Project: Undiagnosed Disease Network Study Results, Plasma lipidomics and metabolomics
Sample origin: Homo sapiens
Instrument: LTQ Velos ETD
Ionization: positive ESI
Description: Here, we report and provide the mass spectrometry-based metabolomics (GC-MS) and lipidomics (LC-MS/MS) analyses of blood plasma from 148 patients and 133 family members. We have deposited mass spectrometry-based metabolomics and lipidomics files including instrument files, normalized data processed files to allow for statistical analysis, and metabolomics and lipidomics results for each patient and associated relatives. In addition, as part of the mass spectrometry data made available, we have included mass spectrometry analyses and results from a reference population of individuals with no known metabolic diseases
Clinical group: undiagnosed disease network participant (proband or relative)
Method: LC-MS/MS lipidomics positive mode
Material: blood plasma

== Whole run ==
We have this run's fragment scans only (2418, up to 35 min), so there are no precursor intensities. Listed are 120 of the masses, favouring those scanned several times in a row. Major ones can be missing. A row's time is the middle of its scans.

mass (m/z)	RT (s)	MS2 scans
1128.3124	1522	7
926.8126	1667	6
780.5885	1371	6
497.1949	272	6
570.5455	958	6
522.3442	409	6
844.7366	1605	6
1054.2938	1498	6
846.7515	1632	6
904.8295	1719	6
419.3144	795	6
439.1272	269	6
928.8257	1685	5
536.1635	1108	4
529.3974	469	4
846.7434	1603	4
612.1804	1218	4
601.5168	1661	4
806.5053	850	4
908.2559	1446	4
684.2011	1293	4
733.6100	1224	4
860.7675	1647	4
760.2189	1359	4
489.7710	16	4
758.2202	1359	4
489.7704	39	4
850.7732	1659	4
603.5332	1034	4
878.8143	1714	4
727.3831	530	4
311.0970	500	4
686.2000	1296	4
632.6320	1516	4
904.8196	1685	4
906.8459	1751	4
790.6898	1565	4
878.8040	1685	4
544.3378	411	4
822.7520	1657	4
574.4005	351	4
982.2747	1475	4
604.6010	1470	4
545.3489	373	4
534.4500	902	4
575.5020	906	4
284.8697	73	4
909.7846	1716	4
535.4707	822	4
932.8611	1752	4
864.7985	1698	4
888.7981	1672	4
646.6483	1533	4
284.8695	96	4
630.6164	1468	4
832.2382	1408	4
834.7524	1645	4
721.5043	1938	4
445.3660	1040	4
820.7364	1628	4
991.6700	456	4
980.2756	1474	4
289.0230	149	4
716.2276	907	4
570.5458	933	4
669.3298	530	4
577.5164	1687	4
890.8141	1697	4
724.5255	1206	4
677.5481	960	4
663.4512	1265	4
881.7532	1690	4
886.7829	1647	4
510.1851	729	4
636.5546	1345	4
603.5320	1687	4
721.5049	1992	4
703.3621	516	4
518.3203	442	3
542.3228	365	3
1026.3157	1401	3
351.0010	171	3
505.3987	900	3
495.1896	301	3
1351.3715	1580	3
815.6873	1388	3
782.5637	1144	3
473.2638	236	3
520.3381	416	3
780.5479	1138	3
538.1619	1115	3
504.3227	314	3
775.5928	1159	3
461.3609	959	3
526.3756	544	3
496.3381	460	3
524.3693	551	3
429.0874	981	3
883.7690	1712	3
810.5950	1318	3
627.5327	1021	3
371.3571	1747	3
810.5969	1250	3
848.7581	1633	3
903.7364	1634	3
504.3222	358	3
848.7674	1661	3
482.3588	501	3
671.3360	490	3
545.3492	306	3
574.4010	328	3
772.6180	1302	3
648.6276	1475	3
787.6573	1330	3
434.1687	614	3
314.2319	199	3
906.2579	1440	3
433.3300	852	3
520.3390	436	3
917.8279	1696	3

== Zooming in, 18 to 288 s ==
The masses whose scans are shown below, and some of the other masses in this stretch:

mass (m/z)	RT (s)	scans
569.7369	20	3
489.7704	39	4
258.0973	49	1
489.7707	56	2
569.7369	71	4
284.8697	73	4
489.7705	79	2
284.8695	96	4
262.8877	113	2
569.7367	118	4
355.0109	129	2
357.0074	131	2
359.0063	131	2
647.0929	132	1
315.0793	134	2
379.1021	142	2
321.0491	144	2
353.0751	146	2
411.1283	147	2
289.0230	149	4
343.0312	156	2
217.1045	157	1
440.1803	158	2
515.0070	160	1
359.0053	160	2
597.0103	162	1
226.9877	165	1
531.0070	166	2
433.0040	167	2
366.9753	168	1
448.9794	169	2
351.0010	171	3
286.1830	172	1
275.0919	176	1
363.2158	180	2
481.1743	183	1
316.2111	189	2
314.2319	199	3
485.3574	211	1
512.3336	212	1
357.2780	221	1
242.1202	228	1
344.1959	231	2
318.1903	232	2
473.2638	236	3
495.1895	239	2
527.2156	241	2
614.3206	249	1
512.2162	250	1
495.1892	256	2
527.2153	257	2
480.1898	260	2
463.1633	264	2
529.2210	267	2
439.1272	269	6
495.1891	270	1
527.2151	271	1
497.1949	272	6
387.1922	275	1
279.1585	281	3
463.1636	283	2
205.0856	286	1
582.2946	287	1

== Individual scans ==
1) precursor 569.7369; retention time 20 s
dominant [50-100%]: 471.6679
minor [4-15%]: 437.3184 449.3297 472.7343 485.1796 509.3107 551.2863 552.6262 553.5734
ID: Likely inorganic or metal-containing ion. A better scan would help confirm this. (p = 0.77)

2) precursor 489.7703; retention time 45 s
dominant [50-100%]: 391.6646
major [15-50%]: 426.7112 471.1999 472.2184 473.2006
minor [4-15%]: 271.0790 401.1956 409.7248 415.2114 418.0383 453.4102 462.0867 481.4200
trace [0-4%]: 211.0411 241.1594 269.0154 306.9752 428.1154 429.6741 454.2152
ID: Likely inorganic or metal-containing ion. A better scan would help confirm this. (p = 0.78)

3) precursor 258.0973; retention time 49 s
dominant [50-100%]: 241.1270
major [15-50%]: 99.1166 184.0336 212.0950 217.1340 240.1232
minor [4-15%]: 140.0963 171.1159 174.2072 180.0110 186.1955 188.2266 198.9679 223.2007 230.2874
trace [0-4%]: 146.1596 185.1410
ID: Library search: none. No confident formula. By mass alone: 99.1166 C7H15+.

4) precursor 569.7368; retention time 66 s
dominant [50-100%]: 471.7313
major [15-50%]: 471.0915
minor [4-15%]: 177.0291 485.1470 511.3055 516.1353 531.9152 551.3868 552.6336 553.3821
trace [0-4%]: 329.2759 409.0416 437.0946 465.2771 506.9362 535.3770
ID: Likely inorganic or metal-containing ion. A better scan would help confirm this. (p = 0.77)

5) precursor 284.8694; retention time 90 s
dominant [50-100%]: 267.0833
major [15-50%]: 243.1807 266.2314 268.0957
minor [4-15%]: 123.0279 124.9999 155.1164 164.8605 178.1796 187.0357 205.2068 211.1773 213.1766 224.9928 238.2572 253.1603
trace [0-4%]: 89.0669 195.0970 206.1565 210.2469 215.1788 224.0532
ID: Likely inorganic or metal-containing ion. A better scan would help confirm this. (p = 0.78)

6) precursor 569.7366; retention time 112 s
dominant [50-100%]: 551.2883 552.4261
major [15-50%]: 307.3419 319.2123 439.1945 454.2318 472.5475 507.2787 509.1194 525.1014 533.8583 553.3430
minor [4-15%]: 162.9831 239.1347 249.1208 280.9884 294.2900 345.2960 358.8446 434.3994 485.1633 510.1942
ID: Likely inorganic or metal-containing ion. A better scan would help confirm this. (p = 0.76)

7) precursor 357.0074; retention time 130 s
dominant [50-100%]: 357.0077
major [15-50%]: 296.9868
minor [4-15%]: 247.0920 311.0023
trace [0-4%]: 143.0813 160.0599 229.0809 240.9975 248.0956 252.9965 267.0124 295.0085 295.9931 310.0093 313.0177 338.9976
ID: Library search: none. No confident formula. Neutral losses: CH2O2 to 311.0023, C2H4O2 to 296.9868. By mass alone: 143.0813 C6H11N2O2+.

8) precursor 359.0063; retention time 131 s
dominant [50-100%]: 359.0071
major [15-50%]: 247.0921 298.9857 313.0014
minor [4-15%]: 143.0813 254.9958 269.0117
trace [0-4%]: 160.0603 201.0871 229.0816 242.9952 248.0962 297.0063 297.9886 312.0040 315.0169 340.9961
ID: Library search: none. No confident formula. Neutral losses: CH2O2 to 313.0014, C2H4O2 to 298.9857. By mass alone: 143.0813 C6H11N2O2+.

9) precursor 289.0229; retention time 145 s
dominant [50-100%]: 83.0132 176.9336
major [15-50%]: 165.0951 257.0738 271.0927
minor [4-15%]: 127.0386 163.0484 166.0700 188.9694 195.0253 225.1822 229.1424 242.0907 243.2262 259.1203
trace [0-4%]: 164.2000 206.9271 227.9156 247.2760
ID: Composition C7H15O8P2+; not identified further. A better scan would help confirm this.

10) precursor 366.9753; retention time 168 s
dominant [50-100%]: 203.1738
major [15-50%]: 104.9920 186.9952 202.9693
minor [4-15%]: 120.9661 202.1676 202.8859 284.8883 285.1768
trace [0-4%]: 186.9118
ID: Likely salt cluster ion: C8H12O8Na4K+. (p = 0.72)

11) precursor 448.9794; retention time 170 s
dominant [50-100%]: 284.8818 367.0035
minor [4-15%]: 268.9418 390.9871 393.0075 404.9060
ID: Likely inorganic or metal-containing ion. A better scan would help confirm this. (p = 0.77)

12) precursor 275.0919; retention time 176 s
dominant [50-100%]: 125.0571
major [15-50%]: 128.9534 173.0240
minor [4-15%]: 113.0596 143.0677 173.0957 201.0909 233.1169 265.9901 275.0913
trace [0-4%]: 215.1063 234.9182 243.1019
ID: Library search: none. No confident formula. Neutral losses: C2H2O3 to 201.0909. By mass alone: 113.0596 C6H9O2+.

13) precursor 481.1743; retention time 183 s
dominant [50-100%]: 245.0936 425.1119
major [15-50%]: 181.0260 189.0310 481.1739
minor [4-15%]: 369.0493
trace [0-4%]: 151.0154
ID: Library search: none. Formula candidates: C20H35O9P2+ 0.19. Neutral losses: C4H8 to 425.1119.

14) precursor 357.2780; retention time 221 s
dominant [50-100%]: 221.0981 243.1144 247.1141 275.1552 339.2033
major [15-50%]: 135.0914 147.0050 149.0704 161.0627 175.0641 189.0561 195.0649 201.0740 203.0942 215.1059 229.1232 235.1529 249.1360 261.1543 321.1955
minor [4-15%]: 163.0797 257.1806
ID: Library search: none. No confident formula. By mass alone: 135.0914 C8H11N2+.

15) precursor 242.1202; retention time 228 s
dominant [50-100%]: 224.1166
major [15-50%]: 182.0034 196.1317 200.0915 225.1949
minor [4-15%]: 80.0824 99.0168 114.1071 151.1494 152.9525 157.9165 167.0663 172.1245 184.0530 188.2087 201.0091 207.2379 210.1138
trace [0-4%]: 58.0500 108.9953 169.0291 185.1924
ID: Ion formula probably C12H20NO2S+. A better scan would help confirm this. Some main peaks are unassigned, so the spectrum may be mixed.

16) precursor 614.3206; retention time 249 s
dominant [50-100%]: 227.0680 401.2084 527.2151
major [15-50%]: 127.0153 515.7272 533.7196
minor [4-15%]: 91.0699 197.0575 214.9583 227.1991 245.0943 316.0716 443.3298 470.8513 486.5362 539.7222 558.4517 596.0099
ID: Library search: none. Formula candidates: C36H44N3O6+ 0.19.

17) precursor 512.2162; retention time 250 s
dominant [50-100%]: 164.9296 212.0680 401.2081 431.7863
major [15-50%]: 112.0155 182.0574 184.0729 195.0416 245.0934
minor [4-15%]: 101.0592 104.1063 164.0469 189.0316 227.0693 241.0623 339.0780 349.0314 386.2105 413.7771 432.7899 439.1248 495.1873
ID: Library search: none. No confident formula. By mass alone: 104.1063 C5H14NO+, 101.0592 C5H9O2+.

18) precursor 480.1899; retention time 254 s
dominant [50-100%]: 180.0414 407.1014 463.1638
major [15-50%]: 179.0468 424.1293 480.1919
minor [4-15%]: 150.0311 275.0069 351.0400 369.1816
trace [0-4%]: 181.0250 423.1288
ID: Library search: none. No confident formula. Neutral losses: NH3 to 463.1638, C4H8 to 424.1293.

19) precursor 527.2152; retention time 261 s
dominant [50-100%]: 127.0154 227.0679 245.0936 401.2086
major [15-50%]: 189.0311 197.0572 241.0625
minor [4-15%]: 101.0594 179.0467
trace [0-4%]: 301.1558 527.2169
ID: C22H41O10P2+; most likely C22H40O10P2 as [M+H]+. No structure assigned. (p = 0.81).
Chance of each structure for C22H40O10P2 [M+H]+: COP(=O)(OC)OCC(CO)(CO)COP(=O)(OC)Oc1ccc(C(C)(C)C)cc1C(C)(C)C (in silico) (0.14) | not listed (0.86)
Peak assignments: 101.0594 = C5H9O2+ | 127.0154 = C2H8O4P+ | 179.0467 = C6H12O4P+ | 189.0311 = C7H10O4P+ | 197.0572 = C6H14O5P+ | 227.0679 = C7H16O6P+ | 241.0625 = C11H14O4P+ | 245.0936 = C11H18O4P+ | 401.2086 = C20H34O6P+ loss of C2H7O4P | 527.2169 = C22H41O10P2+ (precursor)

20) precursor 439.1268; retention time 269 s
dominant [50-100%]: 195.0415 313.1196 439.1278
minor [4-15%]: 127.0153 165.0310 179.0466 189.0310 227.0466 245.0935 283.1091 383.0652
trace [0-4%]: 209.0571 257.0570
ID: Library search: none. Formula candidates: C17H29O9P2+ 0.57; C22H25NaO6P+ 0.31. Top candidate: [M+H]+ of C17H28O9P2. If C17H29O9P2+: assigned ions: 383.0652 C13H21O9P2+, 313.1196 C15H22O5P+, 283.1091 C14H20O4P+, 245.0935 C11H18O4P+, 227.0466 C10H12O4P+, 195.0415 C6H12O5P+, 189.0310 C7H10O4P+, 179.0466 C6H12O4P+, 165.0310 C5H10O4P+, 127.0153 C2H8O4P+.

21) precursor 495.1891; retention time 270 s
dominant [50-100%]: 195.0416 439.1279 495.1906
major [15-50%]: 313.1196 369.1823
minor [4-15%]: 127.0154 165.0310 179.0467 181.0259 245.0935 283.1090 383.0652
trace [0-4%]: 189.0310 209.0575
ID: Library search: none. Formula candidates: C21H37O9P2+ 0.85. Top candidate: [M+H]+ of C21H36O9P2. If C21H37O9P2+: peaks explained: 439.1279 C17H29O9P2+, 383.0652 C13H21O9P2+, 369.1823 C19H30O5P+, 313.1196 C15H22O5P+, 283.1090 C14H20O4P+, 245.0935 C11H18O4P+, 195.0416 C6H12O5P+, 181.0259 C5H10O5P+, 179.0467 C6H12O4P+, 165.0310 C5H10O4P+, 127.0154 C2H8O4P+. Neutral losses: C4H8 to 439.1279.

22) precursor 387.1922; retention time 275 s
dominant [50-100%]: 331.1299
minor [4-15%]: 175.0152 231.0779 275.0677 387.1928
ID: Ion formula probably C22H23N6O+. Possibly formed in the source. (p = 0.67).
Peak assignments: 331.1299 = C18H15N6O+ loss of C4H8 | 387.1928 = C22H23N6O+ (precursor)

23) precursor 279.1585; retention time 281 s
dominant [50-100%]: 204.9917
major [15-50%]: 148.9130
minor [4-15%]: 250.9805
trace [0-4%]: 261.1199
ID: Ion formula probably C16H23O4+. Some main peaks are unassigned, so the spectrum may be mixed.

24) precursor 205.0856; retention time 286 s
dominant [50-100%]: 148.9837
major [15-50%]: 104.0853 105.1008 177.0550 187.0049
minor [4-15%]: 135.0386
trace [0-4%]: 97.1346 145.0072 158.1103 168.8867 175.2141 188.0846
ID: Composition C12H13O3+; not identified further. A better scan would help confirm this. Some main peaks are unassigned, so the spectrum may be mixed.

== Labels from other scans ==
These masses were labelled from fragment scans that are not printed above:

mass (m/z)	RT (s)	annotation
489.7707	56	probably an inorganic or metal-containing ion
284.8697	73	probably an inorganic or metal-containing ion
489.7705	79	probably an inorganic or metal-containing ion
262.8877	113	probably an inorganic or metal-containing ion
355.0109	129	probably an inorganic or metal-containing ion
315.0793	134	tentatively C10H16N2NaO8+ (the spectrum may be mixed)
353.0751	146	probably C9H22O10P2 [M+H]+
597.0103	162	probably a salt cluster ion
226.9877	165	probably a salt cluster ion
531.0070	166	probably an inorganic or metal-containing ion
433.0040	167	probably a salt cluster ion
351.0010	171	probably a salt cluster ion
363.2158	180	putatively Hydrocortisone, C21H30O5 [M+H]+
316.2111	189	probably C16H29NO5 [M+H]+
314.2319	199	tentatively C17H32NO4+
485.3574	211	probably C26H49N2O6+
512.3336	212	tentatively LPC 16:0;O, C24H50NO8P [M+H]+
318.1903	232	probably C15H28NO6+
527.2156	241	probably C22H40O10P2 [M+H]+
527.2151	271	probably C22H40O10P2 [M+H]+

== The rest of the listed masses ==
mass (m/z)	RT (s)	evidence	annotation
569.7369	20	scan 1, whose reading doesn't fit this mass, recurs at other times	unknown (perhaps background, or a peak's tail)
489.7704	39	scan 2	probably an inorganic or metal-containing ion
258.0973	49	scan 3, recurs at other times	unknown (perhaps background, or a peak's tail)
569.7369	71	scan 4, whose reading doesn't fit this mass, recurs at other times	unknown (perhaps background, or a peak's tail)
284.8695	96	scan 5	probably an inorganic or metal-containing ion
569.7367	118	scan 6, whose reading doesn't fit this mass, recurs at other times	unknown (perhaps background, or a peak's tail)
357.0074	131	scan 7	unknown
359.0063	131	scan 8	unknown
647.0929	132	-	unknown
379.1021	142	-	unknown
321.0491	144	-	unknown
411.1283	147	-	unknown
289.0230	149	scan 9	probably C7H15O8P2+
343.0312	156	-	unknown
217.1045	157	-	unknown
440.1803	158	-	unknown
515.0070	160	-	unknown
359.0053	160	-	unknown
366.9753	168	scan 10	probably a salt cluster ion
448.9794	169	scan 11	probably an inorganic or metal-containing ion
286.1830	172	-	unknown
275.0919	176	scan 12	unknown
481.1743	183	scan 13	unknown
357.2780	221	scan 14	unknown
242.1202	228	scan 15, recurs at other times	tentatively C12H20NO2S+ (the spectrum may be mixed) (perhaps background, or a peak's tail)
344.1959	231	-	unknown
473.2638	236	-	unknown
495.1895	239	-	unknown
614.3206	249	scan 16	unknown
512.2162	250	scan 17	unknown
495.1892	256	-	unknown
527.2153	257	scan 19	probably C22H40O10P2 [M+H]+
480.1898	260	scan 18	unknown
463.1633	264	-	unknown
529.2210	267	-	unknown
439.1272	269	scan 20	unknown
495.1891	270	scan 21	unknown
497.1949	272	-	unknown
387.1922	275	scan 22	tentatively C22H23N6O+
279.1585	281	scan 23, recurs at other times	tentatively C16H23O4+ (the spectrum may be mixed) (perhaps background, or a peak's tail)
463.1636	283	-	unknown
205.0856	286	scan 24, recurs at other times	probably C12H13O3+ (the spectrum may be mixed) (perhaps background, or a peak's tail)
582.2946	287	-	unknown